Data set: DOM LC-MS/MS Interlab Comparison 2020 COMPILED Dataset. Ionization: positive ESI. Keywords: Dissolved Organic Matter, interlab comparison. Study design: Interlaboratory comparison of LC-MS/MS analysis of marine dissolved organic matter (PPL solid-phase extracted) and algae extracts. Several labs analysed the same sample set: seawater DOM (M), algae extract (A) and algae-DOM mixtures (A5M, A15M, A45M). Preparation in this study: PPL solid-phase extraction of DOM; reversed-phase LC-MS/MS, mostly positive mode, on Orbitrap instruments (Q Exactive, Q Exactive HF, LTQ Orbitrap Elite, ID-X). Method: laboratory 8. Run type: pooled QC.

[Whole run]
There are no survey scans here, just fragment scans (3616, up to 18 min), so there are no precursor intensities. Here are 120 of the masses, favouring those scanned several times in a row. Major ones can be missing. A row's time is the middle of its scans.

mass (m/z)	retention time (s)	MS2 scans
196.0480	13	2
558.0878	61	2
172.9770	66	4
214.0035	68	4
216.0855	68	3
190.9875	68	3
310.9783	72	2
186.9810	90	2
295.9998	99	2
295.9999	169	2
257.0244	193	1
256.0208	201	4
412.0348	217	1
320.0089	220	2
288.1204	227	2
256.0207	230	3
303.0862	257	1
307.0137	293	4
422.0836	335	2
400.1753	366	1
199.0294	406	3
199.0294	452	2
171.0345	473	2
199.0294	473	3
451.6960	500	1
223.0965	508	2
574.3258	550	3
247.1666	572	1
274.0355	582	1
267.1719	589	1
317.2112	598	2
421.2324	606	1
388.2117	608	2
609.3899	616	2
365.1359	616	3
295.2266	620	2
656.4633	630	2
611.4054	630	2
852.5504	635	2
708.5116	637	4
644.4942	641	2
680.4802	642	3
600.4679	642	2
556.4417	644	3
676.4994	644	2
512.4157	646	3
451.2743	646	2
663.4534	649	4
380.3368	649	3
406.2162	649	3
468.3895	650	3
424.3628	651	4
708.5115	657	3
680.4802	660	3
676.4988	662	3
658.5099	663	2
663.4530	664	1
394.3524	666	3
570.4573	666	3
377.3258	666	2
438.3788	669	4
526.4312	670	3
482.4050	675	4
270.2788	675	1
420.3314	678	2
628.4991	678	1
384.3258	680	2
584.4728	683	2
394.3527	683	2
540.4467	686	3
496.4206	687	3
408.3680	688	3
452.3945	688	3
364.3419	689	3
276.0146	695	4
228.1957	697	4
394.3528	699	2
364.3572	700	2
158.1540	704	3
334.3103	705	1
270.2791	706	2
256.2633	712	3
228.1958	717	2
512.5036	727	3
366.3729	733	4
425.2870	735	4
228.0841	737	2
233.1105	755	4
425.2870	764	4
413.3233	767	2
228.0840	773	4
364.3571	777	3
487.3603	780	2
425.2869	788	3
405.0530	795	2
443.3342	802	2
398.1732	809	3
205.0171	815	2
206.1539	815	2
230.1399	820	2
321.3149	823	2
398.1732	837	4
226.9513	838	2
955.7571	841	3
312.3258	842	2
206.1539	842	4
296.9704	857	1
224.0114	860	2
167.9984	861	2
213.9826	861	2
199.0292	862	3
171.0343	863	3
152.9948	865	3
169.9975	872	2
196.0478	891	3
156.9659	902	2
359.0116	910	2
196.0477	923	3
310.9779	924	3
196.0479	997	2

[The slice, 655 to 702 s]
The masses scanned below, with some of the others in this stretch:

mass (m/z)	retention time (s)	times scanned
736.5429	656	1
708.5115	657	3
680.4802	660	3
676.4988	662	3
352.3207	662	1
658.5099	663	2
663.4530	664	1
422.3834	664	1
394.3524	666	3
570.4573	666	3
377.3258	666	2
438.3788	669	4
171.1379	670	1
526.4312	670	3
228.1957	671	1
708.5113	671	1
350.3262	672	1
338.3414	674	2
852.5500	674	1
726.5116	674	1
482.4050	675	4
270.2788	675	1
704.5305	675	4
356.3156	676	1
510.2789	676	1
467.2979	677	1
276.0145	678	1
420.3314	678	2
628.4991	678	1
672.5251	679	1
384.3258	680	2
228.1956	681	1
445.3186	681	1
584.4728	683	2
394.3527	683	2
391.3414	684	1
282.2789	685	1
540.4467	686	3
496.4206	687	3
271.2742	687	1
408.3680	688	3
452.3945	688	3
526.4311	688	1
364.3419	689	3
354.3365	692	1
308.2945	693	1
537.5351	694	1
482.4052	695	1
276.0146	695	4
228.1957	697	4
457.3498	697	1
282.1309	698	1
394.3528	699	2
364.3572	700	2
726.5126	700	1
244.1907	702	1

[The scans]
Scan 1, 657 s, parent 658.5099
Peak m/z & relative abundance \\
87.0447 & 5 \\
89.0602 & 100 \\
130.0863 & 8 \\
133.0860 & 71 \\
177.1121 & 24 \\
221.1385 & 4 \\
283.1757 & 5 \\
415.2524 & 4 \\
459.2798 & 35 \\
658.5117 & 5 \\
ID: C33H72NO11+; most likely C33H68O11 as [M+NH4]+. No structure assigned.
Annotated peaks: 87.0447: C4H7O2+ | 89.0602: C4H9O2+ | 133.0860: C6H13O3+ | 177.1121: C8H17O4+ | 221.1385: C10H21O5+ | 283.1757: C12H27O7+ | 459.2798: C20H43O11+ | 658.5117: C33H72NO11+ (precursor)
Possible structures for C33H68O11 [M+NH4]+ (probability): 0.23 C13-Alcohol-10-ethoxylate, CCCCCCCCCCCCCOCCOCCOCCOCCOCCOCCOCCOCCOCCOCCO | 0.20 CCCCCCCCCCCC(C)OCCOCCOCCOCCOCCOCCOCCOCCOCCOCCO | 0.05 CC(C)CCCCCCCCCCOCCOCCOCCOCCOCCOCCOCCOCCOCCOCCO | 0.52 something else

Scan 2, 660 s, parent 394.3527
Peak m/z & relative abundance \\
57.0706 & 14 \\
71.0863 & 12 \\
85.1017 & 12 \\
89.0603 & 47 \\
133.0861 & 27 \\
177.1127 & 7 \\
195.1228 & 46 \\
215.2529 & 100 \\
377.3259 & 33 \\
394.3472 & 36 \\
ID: C21H48NO5+; most likely C21H44O5 as [M+NH4]+. No structure assigned. Class: Organooxygen compounds.
Annotated peaks: 57.0706: C4H9+ | 71.0863: C5H11+ | 85.1017: C6H13+ | 195.1228: C8H19O5+
Possible structures for C21H44O5 [M+NH4]+ (probability): 0.39 2-[2-[2-(2-tridecoxyethoxy)ethoxy]ethoxy]ethanol, CCCCCCCCCCCCCOCCOCCOCCOCCO | 0.61 something else

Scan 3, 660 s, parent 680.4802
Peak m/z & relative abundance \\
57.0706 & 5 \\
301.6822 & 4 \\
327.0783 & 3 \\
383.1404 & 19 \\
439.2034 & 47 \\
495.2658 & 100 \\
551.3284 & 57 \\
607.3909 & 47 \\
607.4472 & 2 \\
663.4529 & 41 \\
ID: [M+NH4]+ of C42H63O4P, probably Tris(2,4-di-tert-butylphenyl)phosphate, CC(C)(C)c1ccc(OP(=O)(Oc2ccc(C(C)(C)C)cc2C(C)(C)C)Oc2ccc(C(C)(C)C)cc2C(C)(C)C)c(C(C)(C)C)c1. Class: Organic phosphoric acids and derivatives.
Annotated peaks: 57.0706: C4H9+ | 439.2034: C26H32O4P+ | 495.2658: C30H40O4P+ | 551.3284: C34H48O4P+ | 607.3909: C38H56O4P+ (loss of C4H11N)
Possible structures for C42H63O4P [M+NH4]+ (probability): 0.84 Tris(2,4-di-tert-butylphenyl)phosphate, CC(C)(C)c1ccc(OP(=O)(Oc2ccc(C(C)(C)C)cc2C(C)(C)C)Oc2ccc(C(C)(C)C)cc2C(C)(C)C)c(C(C)(C)C)c1 | 0.16 something else

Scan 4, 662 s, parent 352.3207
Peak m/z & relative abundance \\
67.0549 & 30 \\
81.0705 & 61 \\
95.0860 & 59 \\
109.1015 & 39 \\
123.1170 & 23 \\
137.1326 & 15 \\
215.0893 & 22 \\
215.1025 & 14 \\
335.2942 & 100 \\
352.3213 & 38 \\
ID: The ion is C22H42NO2+. Class: Fatty Acyls.
Annotated peaks: 67.0549: C5H7+ | 81.0705: C6H9+ | 95.0860: C7H11+ | 109.1015: C8H13+ | 123.1170: C9H15+ | 137.1326: C10H17+ | 352.3213: C22H42NO2+ (precursor)

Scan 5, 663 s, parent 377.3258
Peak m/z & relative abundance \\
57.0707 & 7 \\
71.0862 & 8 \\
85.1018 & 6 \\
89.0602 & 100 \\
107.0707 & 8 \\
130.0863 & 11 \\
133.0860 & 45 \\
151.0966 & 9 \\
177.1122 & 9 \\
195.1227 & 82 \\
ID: Comes out with scan 2, and the two masses fit one molecule, C21H44O5, as [M+NH4]+ there and [M+H]+ here. That would make the ion C21H45O5+.
Annotated peaks: 57.0707: C4H9+ | 71.0862: C5H11+ | 85.1018: C6H13+ | 107.0707: C4H11O3+ | 151.0966: C6H15O4+ | 195.1227: C8H19O5+

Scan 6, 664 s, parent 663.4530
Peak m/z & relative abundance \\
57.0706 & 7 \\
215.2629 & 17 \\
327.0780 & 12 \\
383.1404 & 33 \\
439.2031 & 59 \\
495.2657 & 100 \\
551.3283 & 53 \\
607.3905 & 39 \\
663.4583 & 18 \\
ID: Appears at about the same time as scan 3, and together they fit one molecule, C42H63O4P, as [M+NH4]+ there and [M+H]+ here. Level 2: Tris(2,4-di-tert-butylphenyl)phosphate | C42H63O4P | [M+H]+ | CC(C)(C)c1ccc(OP(=O)(Oc2ccc(C(C)(C)C)cc2C(C)(C)C)Oc2ccc(C(C)(C)C)cc2C(C)(C)C)c(C(C)(C)C)c1. (Organic phosphoric acids and derivatives).
Annotated peaks: 439.2031: C26H32O4P+ | 495.2657: C30H40O4P+ | 551.3283: C34H48O4P+ | 663.4583: C42H64O4P+ (precursor)

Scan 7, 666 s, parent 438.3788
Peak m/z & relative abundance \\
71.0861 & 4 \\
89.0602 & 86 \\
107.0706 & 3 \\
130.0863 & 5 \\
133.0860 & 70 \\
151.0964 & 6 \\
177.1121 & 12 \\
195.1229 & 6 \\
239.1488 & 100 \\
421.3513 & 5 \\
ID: C23H52NO6+; most likely C23H48O6 as [M+NH4]+. No structure assigned. Class: Organooxygen compounds.
Annotated peaks: 151.0964: C6H15O4+ | 195.1229: C8H19O5+ | 239.1488: C10H23O6+
Possible structures for C23H48O6 [M+NH4]+ (probability): 0.20 2-[2-[2-[2-(2-tridecoxyethoxy)ethoxy]ethoxy]ethoxy]ethanol, CCCCCCCCCCCCCOCCOCCOCCOCCOCCO | 0.11 CCCCCCCCCCCC(C)OCCOCCOCCOCCOCCO (in silico) | 0.69 something else

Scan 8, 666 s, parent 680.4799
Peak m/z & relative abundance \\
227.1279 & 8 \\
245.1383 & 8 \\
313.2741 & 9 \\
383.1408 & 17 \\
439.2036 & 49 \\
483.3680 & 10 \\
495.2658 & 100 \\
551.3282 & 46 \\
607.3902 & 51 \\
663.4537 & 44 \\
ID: [M+NH4]+ of C42H63O4P, probably Tris(2,4-di-tert-butylphenyl)phosphate, CC(C)(C)c1ccc(OP(=O)(Oc2ccc(C(C)(C)C)cc2C(C)(C)C)Oc2ccc(C(C)(C)C)cc2C(C)(C)C)c(C(C)(C)C)c1.
Annotated peaks: 383.1408: C22H24O4P+ | 439.2036: C26H32O4P+ | 495.2658: C30H40O4P+ | 551.3282: C34H48O4P+ | 663.4537: C42H64O4P+ (loss of NH3)
Possible structures for C42H63O4P [M+NH4]+ (probability): 0.83 Tris(2,4-di-tert-butylphenyl)phosphate, CC(C)(C)c1ccc(OP(=O)(Oc2ccc(C(C)(C)C)cc2C(C)(C)C)Oc2ccc(C(C)(C)C)cc2C(C)(C)C)c(C(C)(C)C)c1 | 0.17 something else

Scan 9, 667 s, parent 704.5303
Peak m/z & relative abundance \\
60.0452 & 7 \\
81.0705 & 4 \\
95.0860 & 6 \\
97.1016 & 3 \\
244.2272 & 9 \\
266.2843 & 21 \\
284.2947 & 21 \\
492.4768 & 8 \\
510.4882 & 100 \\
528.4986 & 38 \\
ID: Tentatively Alpha-Galactouronosylceramide II, CCCCCCCCCCCCCCCC(O)C(COC1OC(C(=O)O)C(O)C(O)C1O)NC(=O)C(O)CCCCCCCCCCCC or a related isomer (C38H73NO10, [M+H]+).
Annotated peaks: 60.0452: C2H6NO+ | 95.0860: C7H11+ | 244.2272: C14H30NO2+ | 266.2843: C18H36N+ | 284.2947: C18H38NO+ | 510.4882: C32H64NO3+ | 528.4986: C32H66NO4+

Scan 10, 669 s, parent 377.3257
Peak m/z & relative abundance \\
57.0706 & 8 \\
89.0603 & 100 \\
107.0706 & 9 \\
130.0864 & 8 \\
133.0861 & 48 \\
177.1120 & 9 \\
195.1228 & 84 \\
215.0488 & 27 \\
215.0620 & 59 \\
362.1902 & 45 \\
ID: Elutes with scan 2, and the two masses fit one molecule, C21H44O5, as [M+NH4]+ there and [M+H]+ here. Tentatively 2-[2-[2-(2-tridecoxyethoxy)ethoxy]ethoxy]ethanol, CCCCCCCCCCCCCOCCOCCOCCOCCO or a related isomer (C21H44O5, [M+H]+). Class: Organooxygen compounds.
Annotated peaks: 57.0706: C4H9+ | 107.0706: C4H11O3+ | 195.1228: C8H19O5+

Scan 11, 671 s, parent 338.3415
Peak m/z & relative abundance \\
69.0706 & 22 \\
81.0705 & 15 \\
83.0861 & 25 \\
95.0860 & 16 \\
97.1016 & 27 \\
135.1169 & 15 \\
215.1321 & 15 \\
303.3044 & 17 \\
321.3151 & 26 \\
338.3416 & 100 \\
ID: C22H44NO+; most likely C22H43NO as [M+H]+. No structure assigned. Class: Fatty Acyls.
Annotated peaks: 69.0706: C5H9+ | 81.0705: C6H9+ | 83.0861: C6H11+ | 95.0860: C7H11+ | 97.1016: C7H13+ | 135.1169: C10H15+ | 303.3044: C22H39+ (loss of H2O + NH3) | 321.3151: C22H41O+ (loss of NH3) | 338.3416: C22H44NO+ (precursor)

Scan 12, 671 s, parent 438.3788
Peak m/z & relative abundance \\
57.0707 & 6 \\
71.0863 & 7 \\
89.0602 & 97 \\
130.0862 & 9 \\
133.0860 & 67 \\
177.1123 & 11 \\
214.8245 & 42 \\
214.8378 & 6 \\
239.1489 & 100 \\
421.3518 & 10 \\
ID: C23H52NO6+; most likely C23H48O6 as [M+NH4]+. No structure assigned. Class: Organooxygen compounds.
Annotated peaks: 57.0707: C4H9+ | 71.0863: C5H11+ | 239.1489: C10H23O6+
Possible structures for C23H48O6 [M+NH4]+ (probability): 0.20 2-[2-[2-[2-(2-tridecoxyethoxy)ethoxy]ethoxy]ethoxy]ethanol, CCCCCCCCCCCCCOCCOCCOCCOCCOCCO | 0.11 CCCCCCCCCCCC(C)OCCOCCOCCOCCOCCO (in silico) | 0.69 something else

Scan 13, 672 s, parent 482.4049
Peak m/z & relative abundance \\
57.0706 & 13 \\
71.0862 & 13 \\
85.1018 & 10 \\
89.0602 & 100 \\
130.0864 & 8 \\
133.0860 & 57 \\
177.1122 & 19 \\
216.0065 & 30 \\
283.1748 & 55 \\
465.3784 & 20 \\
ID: C25H56NO7+; most likely C25H52O7 as [M+NH4]+. No structure assigned. Class: Organooxygen compounds.
Annotated peaks: 57.0706: C4H9+ | 71.0862: C5H11+ | 85.1018: C6H13+ | 465.3784: C25H53O7+ (loss of NH3)
Possible structures for C25H52O7 [M+NH4]+ (probability): 0.28 CCCCCCCCCCCCCOCCOCCOCCOCCOCCOCCO | 0.06 CCCCCCCCCCCC(C)OCCOCCOCCOCCOCCOCCO (in silico) | 0.66 something else

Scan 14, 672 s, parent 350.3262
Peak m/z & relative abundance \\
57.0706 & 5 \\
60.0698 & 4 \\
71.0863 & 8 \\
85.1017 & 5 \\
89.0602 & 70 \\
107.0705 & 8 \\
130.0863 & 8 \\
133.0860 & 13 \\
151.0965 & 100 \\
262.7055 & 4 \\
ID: C19H44NO4+; most likely C19H40O4 as [M+NH4]+. No structure assigned. Class: Organooxygen compounds.
Annotated peaks: 57.0706: C4H9+ | 71.0863: C5H11+ | 85.1017: C6H13+ | 107.0705: C4H11O3+ | 151.0965: C6H15O4+
Possible structures for C19H40O4 [M+NH4]+ (probability): 0.50 2-[2-(2-tridecoxyethoxy)ethoxy]ethanol, CCCCCCCCCCCCCOCCOCCOCCO | 0.09 2-[2-(2-tridecan-2-yloxyethoxy)ethoxy]ethanol, CCCCCCCCCCCC(C)OCCOCCOCCO | 0.41 something else

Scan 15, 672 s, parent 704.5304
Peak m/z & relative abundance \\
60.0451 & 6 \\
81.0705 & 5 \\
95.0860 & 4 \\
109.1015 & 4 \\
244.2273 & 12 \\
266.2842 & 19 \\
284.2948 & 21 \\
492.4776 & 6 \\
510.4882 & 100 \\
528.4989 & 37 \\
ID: Tentatively Alpha-Galactouronosylceramide II, CCCCCCCCCCCCCCCC(O)C(COC1OC(C(=O)O)C(O)C(O)C1O)NC(=O)C(O)CCCCCCCCCCCC or a related isomer (C38H73NO10, [M+H]+). Class: Sphingolipids.
Annotated peaks: 60.0451: C2H6NO+ | 81.0705: C6H9+ | 95.0860: C7H11+ | 244.2273: C14H30NO2+ | 266.2842: C18H36N+ | 284.2948: C18H38NO+ | 492.4776: C32H62NO2+ | 510.4882: C32H64NO3+ | 528.4989: C32H66NO4+

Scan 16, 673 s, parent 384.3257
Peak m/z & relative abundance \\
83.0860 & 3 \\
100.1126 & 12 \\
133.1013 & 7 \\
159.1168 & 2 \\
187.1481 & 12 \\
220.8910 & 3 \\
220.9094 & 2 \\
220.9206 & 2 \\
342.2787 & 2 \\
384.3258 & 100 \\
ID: The ion is C26H42NO+.
Annotated peaks: 83.0860: C6H11+ | 100.1126: C6H14N+ | 133.1013: C10H13+ | 159.1168: C12H15+ | 187.1481: C14H19+ | 384.3258: C26H42NO+ (precursor)
Possible structures for C26H41NO [M+H]+ (probability): 0.07 C=CC1(C)CC=C2C(CCC3C(C)(C(=O)NC4CCCCC4)CCCC23C)C1 | 0.04 C=CC1(C)CCC=C2C1CCC1C(C)(C(=O)NC3CCCCC3)CCCC21C | 0.89 something else

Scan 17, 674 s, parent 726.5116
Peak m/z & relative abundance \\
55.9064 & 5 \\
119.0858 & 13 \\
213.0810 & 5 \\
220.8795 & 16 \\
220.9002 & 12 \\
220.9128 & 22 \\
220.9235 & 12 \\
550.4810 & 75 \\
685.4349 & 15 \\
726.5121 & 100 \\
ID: Tentatively Alpha-Galactouronosylceramide II, CCCCCCCCCCCCCCCC(O)C(COC1OC(C(=O)O)C(O)C(O)C1O)NC(=O)C(O)CCCCCCCCCCCC or a related isomer (C38H73NO10, [M+Na]+). This ion alone may not settle the call.
Annotated peaks: 119.0858: C9H11+ | 550.4810: C32H65NNaO4+ | 726.5121: C38H73NNaO10+ (precursor)

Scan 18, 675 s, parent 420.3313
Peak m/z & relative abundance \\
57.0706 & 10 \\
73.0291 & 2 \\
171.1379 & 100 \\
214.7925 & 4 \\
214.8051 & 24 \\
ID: C22H46NO6+; most likely C22H42O6 as [M+NH4]+. No structure assigned.
Annotated peaks: 57.0706: C4H9+ | 171.1379: C10H19O2+

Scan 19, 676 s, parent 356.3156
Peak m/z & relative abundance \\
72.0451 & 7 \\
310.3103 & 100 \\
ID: C21H42NO3+; most likely C21H41NO3 as [M+H]+. No structure assigned.
Annotated peaks: 72.0451: C3H6NO+ | 310.3103: C20H40NO+ (loss of CH2O2)

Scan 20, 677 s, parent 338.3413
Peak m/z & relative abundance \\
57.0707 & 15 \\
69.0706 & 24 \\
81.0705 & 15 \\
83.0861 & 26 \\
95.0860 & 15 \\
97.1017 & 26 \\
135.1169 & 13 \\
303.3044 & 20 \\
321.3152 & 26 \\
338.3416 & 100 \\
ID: Tentatively the lipid FA 22:1 amide (C22H43NO, [M+H]+).
Annotated peaks: 57.0707: C4H9+ | 69.0706: C5H9+ | 81.0705: C6H9+ | 83.0861: C6H11+ | 95.0860: C7H11+ | 97.1017: C7H13+ | 135.1169: C10H15+ | 321.3152: C22H41O+ (loss of NH3) | 338.3416: C22H44NO+ (precursor)

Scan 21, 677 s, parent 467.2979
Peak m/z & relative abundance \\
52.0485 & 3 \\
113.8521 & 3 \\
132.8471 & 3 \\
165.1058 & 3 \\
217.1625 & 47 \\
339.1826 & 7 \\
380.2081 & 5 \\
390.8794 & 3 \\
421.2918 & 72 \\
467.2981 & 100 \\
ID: Best ion formula, uncertain: C24H44NaO7+. This ion alone may not settle the call.

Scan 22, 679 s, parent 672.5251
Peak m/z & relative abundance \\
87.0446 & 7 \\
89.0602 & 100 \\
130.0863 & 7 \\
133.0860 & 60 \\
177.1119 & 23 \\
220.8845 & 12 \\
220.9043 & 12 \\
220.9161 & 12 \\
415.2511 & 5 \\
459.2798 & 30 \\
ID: C34H74NO11+; most likely C34H70O11 as [M+NH4]+. No structure assigned. Class: Organooxygen compounds.
Annotated peaks: 87.0446: C4H7O2+ | 89.0602: C4H9O2+ | 133.0860: C6H13O3+ | 177.1119: C8H17O4+ | 459.2798: C20H43O11+
Possible structures for C34H70O11 [M+NH4]+ (probability): 0.28 CCCCCCCCCCCCCCOCCOCCOCCOCCOCCOCCOCCOCCOCCOCCO | 0.05 CCCCCCCCCCCCC(C)OCCOCCOCCOCCOCCOCCOCCOCCOCCOCCO (in silico) | 0.67 something else

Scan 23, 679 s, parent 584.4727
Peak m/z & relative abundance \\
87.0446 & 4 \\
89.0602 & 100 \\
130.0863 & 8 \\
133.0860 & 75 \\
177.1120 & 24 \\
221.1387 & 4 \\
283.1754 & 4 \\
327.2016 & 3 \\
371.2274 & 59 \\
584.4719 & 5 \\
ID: Tentatively CCCCCCCCCCCCCCOCCOCCOCCOCCOCCOCCOCCOCCO or a related isomer (C30H62O9, [M+NH4]+). Class: Organooxygen compounds.
Annotated peaks: 87.0446: C4H7O2+ | 89.0602: C4H9O2+ | 133.0860: C6H13O3+ | 177.1120: C8H17O4+ | 221.1387: C10H21O5+ | 283.1754: C12H27O7+ | 371.2274: C16H35O9+ | 584.4719: C30H66NO9+ (precursor)

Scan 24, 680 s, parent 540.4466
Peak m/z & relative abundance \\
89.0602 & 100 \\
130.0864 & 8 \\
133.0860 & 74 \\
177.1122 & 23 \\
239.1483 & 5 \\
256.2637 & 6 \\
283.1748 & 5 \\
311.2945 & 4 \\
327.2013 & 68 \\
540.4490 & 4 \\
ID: Tentatively CCCCCCCCCCCCCCOCCOCCOCCOCCOCCOCCOCCO or a related isomer (C28H58O8, [M+NH4]+).
Annotated peaks: 256.2637: C16H34NO+ | 327.2013: C14H31O8+ | 540.4490: C28H62NO8+ (precursor)

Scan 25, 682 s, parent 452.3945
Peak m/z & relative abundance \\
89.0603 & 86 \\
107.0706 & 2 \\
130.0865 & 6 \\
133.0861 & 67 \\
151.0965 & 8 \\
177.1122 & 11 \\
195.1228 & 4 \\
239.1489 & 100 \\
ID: Likely CCCCCCCCCCCCCCOCCOCCOCCOCCOCCO or a close isomer (C24H50O6, [M+NH4]+). Class: Organooxygen compounds.
Annotated peaks: 151.0965: C6H15O4+ | 195.1228: C8H19O5+ | 239.1489: C10H23O6+

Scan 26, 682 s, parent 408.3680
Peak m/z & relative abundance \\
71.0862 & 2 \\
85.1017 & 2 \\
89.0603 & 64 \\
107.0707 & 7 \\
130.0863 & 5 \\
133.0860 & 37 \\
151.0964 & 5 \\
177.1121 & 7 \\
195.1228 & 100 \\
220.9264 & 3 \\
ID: Tentatively 2-[2-[2-(2-tetradecoxyethoxy)ethoxy]ethoxy]ethanol, CCCCCCCCCCCCCCOCCOCCOCCOCCO or a related isomer (C22H46O5, [M+NH4]+). Class: Organooxygen compounds.
Annotated peaks: 107.0707: C4H11O3+ | 151.0964: C6H15O4+ | 195.1228: C8H19O5+

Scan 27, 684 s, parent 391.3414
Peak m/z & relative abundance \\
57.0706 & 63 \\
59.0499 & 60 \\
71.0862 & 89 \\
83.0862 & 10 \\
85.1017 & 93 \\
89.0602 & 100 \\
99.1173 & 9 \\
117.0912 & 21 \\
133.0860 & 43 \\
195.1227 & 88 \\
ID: Appears at about the same time as scan 26, and the two masses fit one molecule, C22H46O5, as [M+NH4]+ there and [M+H]+ here. That would make the ion C22H47O5+.
Annotated peaks: 57.0706: C4H9+ | 71.0862: C5H11+ | 83.0862: C6H11+ | 85.1017: C6H13+ | 99.1173: C7H15+ | 117.0912: C6H13O2+ | 195.1227: C8H19O5+

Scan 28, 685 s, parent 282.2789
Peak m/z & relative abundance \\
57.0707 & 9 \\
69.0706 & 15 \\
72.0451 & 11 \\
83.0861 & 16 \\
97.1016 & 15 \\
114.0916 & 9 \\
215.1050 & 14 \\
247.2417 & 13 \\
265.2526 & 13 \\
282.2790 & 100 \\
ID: The ion is C18H36NO+. Class: Fatty Acyls. Possibly formed in the source.
Annotated peaks: 57.0707: C4H9+ | 69.0706: C5H9+ | 72.0451: C3H6NO+ | 83.0861: C6H11+ | 97.1016: C7H13+ | 114.0916: C6H12NO+ | 247.2417: C18H31+ (loss of H2O + NH3) | 265.2526: C18H33O+ (loss of NH3) | 282.2790: C18H36NO+ (precursor)

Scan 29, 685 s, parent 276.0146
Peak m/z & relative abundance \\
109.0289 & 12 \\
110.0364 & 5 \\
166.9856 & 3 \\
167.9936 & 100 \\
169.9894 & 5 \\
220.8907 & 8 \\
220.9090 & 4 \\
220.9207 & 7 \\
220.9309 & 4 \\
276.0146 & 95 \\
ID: Best ion formula, uncertain: C13H10NO2S2+. Class: Benzothiazoles.
Annotated peaks: 109.0289: C6H5O2+ | 167.9936: C7H6NS2+ | 276.0146: C13H10NO2S2+ (precursor)
Possible structures for C13H9NO2S2 [M+H]+ (probability): 0.25 2-(1,3-benzothiazol-2-ylsulfanyl)benzene-1,4-diol, Oc1ccc(O)c(Sc2nc3ccccc3s2)c1 | 0.75 something else

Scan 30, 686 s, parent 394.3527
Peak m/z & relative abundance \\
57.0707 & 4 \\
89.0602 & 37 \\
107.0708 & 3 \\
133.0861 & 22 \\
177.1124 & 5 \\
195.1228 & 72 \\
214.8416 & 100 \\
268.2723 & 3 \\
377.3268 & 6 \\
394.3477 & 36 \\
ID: C21H48NO5+; most likely C21H44O5 as [M+NH4]+. No structure assigned. A better scan would help confirm this.
Annotated peaks: 195.1228: C8H19O5+ | 377.3268: C21H45O5+ (loss of NH3)
Possible structures for C21H44O5 [M+NH4]+ (probability): 0.12 2-[2-[2-(2-tridecoxyethoxy)ethoxy]ethoxy]ethanol, CCCCCCCCCCCCCOCCOCCOCCOCCO | 0.06 2-[2-[2-(2-tridecan-7-yloxyethoxy)ethoxy]ethoxy]ethanol, CCCCCCC(CCCCCC)OCCOCCOCCOCCO | 0.04 CCCCCCCCCCCC(C)OCCOCCOCCOCCO (in silico) | 0.78 something else

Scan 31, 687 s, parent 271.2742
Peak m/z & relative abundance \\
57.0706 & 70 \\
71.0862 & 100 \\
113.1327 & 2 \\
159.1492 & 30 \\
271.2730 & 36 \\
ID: C16H35N2O+; most likely C16H34N2O as [M+H]+. No structure assigned. Class: Organonitrogen compounds.
Annotated peaks: 57.0706: C4H9+ | 71.0862: C5H11+ | 159.1492: C8H19N2O+ | 271.2730: C16H35N2O+ (precursor)
Possible structures for C16H34N2O [M+H]+ (probability): 0.39 N,N-dioctylnitrous amide, CCCCCCCCN(CCCCCCCC)N=O | 0.11 N,N-bis(2-ethylhexyl)nitrous amide, CCCCC(CC)CN(CC(CC)CCCC)N=O | 0.50 something else

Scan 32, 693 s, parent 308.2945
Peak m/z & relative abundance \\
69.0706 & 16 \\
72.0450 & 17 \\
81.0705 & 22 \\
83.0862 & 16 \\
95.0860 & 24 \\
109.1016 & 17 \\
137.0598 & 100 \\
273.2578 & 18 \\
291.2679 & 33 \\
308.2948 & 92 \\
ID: Best ion formula, uncertain: C20H38NO+.

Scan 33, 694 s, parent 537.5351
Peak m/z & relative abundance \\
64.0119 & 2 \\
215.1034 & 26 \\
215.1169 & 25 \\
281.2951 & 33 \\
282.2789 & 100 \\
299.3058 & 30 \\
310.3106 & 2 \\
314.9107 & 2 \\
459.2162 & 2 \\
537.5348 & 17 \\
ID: Tentatively N-[2-(hexadecanoylamino)ethyl]hexadecanamide, CCCCCCCCCCCCCCCC(=O)NCCNC(=O)CCCCCCCCCCCCCCC or a related isomer (C34H68N2O2, [M+H]+). Class: Fatty Acyls. A better scan would help confirm this.
Annotated peaks: 281.2951: C18H37N2+ | 282.2789: C18H36NO+ | 299.3058: C18H39N2O+ | 537.5348: C34H69N2O2+ (precursor)

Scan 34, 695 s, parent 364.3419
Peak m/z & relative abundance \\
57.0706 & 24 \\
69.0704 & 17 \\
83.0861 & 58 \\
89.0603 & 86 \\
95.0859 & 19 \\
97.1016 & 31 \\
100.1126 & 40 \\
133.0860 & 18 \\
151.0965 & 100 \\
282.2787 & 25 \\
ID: Best ion formula, uncertain: C20H46NO4+.
Annotated peaks: 57.0706: C4H9+ | 69.0704: C5H9+ | 83.0861: C6H11+ | 95.0859: C7H11+ | 97.1016: C7H13+ | 151.0965: C6H15O4+

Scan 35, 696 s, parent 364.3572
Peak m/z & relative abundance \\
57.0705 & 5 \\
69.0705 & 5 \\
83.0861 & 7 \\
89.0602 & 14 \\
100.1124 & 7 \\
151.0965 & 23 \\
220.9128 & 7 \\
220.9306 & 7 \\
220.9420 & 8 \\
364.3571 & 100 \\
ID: Best ion formula, uncertain: C24H46NO+. This spectrum alone may not be enough to confirm it.

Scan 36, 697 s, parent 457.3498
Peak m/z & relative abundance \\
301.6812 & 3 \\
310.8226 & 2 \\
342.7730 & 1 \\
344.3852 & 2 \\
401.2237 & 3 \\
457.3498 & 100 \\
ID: The ion is C24H50NaO6+. This ion alone may not settle the call.

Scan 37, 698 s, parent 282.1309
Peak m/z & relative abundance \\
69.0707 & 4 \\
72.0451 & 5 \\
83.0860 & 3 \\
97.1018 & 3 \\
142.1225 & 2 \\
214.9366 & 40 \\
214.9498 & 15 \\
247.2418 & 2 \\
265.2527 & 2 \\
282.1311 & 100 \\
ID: No formula scored well. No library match.

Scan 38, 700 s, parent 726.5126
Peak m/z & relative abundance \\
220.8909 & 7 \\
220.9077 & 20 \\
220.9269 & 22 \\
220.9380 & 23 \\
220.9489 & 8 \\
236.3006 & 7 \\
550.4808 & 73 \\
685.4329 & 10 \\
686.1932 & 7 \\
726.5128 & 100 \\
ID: The ion is C38H73NNaO10+. This ion alone may not settle the call.

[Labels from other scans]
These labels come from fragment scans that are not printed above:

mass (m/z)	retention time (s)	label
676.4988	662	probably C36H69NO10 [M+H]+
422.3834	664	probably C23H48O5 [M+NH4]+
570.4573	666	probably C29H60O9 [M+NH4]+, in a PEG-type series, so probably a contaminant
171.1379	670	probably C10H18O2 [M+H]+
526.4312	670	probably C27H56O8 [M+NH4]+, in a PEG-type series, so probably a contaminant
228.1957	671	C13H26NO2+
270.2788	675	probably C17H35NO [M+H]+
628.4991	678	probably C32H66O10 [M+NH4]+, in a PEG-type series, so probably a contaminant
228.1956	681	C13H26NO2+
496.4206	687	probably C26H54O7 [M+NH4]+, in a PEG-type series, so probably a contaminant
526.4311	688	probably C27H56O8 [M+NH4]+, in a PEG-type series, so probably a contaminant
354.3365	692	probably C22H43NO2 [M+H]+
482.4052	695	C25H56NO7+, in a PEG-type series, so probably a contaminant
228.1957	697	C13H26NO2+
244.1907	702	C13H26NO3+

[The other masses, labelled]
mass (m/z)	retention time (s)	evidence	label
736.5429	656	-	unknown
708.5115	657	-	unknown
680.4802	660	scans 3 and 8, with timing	probably [M+NH4]+ of the molecule that gives 663.4530 (putatively Tris(2,4-di-tert-butylphenyl)phosphate), usually a lab contaminant
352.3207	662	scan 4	C22H42NO2+
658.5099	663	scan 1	probably C33H68O11 [M+NH4]+
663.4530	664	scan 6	putatively Tris(2,4-di-tert-butylphenyl)phosphate, C42H63O4P [M+H]+, usually a lab contaminant
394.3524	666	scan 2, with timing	probably [M+NH4]+ of the molecule that gives 377.3258 (C21H44O5), usually a lab contaminant
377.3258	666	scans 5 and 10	tentatively 2-[2-[2-(2-tridecoxyethoxy)ethoxy]ethoxy]ethanol or an isomer, C21H44O5 [M+H]+, usually a lab contaminant
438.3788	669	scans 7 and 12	probably C23H48O6 [M+NH4]+, in a PEG-type series, so probably a contaminant
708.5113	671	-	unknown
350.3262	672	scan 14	probably C19H40O4 [M+NH4]+, in a PEG-type series, so probably a contaminant
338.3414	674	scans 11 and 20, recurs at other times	tentatively FA 22:1 amide, C22H43NO [M+H]+, usually a lab contaminant (perhaps background, or a peak's tail)
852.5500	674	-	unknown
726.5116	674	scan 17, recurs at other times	tentatively Alpha-Galactouronosylceramide II or an isomer, C38H73NO10 [M+Na]+ (perhaps background, or a peak's tail)
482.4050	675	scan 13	probably C25H52O7 [M+NH4]+, in a PEG-type series, so probably a contaminant
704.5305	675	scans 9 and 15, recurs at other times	tentatively Alpha-Galactouronosylceramide II or an isomer, C38H73NO10 [M+H]+ (perhaps background, or a peak's tail)
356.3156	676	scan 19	probably C21H41NO3 [M+H]+
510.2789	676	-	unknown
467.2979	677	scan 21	tentatively C24H44NaO7+
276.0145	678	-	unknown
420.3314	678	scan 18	probably C22H42O6 [M+NH4]+
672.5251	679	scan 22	probably C34H70O11 [M+NH4]+, in a PEG-type series, so probably a contaminant
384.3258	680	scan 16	C26H42NO+
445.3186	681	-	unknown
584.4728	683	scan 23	tentatively CCCCCCCCCCCCCCOCCOCCOCCOCCOCCOCCOCCOCCO or an isomer, C30H62O9 [M+NH4]+, usually a lab contaminant
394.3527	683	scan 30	probably C21H44O5 [M+NH4]+, in a PEG-type series, so probably a contaminant
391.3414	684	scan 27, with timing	probably [M+H]+ of the molecule that gives 408.3680 (C22H46O5), usually a lab contaminant
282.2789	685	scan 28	C18H36NO+
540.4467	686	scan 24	tentatively CCCCCCCCCCCCCCOCCOCCOCCOCCOCCOCCOCCO or an isomer, C28H58O8 [M+NH4]+, usually a lab contaminant
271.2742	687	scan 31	probably C16H34N2O [M+H]+
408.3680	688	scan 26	tentatively 2-[2-[2-(2-tetradecoxyethoxy)ethoxy]ethoxy]ethanol or an isomer, C22H46O5 [M+NH4]+, usually a lab contaminant
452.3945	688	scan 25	likely CCCCCCCCCCCCCCOCCOCCOCCOCCOCCO or an isomer, C24H50O6 [M+NH4]+, usually a lab contaminant
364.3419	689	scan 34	tentatively C20H46NO4+, in a PEG-type series, so probably a contaminant
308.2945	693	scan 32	tentatively C20H38NO+
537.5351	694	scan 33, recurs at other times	tentatively N-[2-(hexadecanoylamino)ethyl]hexadecanamide or an isomer, C34H68N2O2 [M+H]+, usually a lab contaminant (perhaps background, or a peak's tail)
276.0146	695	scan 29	tentatively C13H10NO2S2+
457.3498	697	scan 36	probably C24H50NaO6+
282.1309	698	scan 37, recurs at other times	unknown (perhaps background, or a peak's tail)
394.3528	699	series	probably an ethoxylated polymer, in a series with steps of C2H4O
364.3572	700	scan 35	tentatively C24H46NO+
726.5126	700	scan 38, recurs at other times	probably C38H73NNaO10+ (perhaps background, or a peak's tail)

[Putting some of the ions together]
- At 664 s, 2 masses probably come from one molecule, putatively Tris(2,4-di-tert-butylphenyl)phosphate (C42H63O4P), usually a lab contaminant: 663.4530 [M+H]+ and 680.4802 [M+NH4]+.
- At 666 s, 2 masses probably come from one molecule, tentatively 2-[2-[2-(2-tridecoxyethoxy)ethoxy]ethoxy]ethanol or an isomer (C21H44O5), usually a lab contaminant: 377.3258 [M+H]+ and 394.3524 [M+NH4]+.
- At 688 s, 2 masses probably come from one molecule, tentatively 2-[2-[2-(2-tetradecoxyethoxy)ethoxy]ethoxy]ethanol or an isomer (C22H46O5), usually a lab contaminant: 408.3680 [M+NH4]+ and 391.3414 [M+H]+.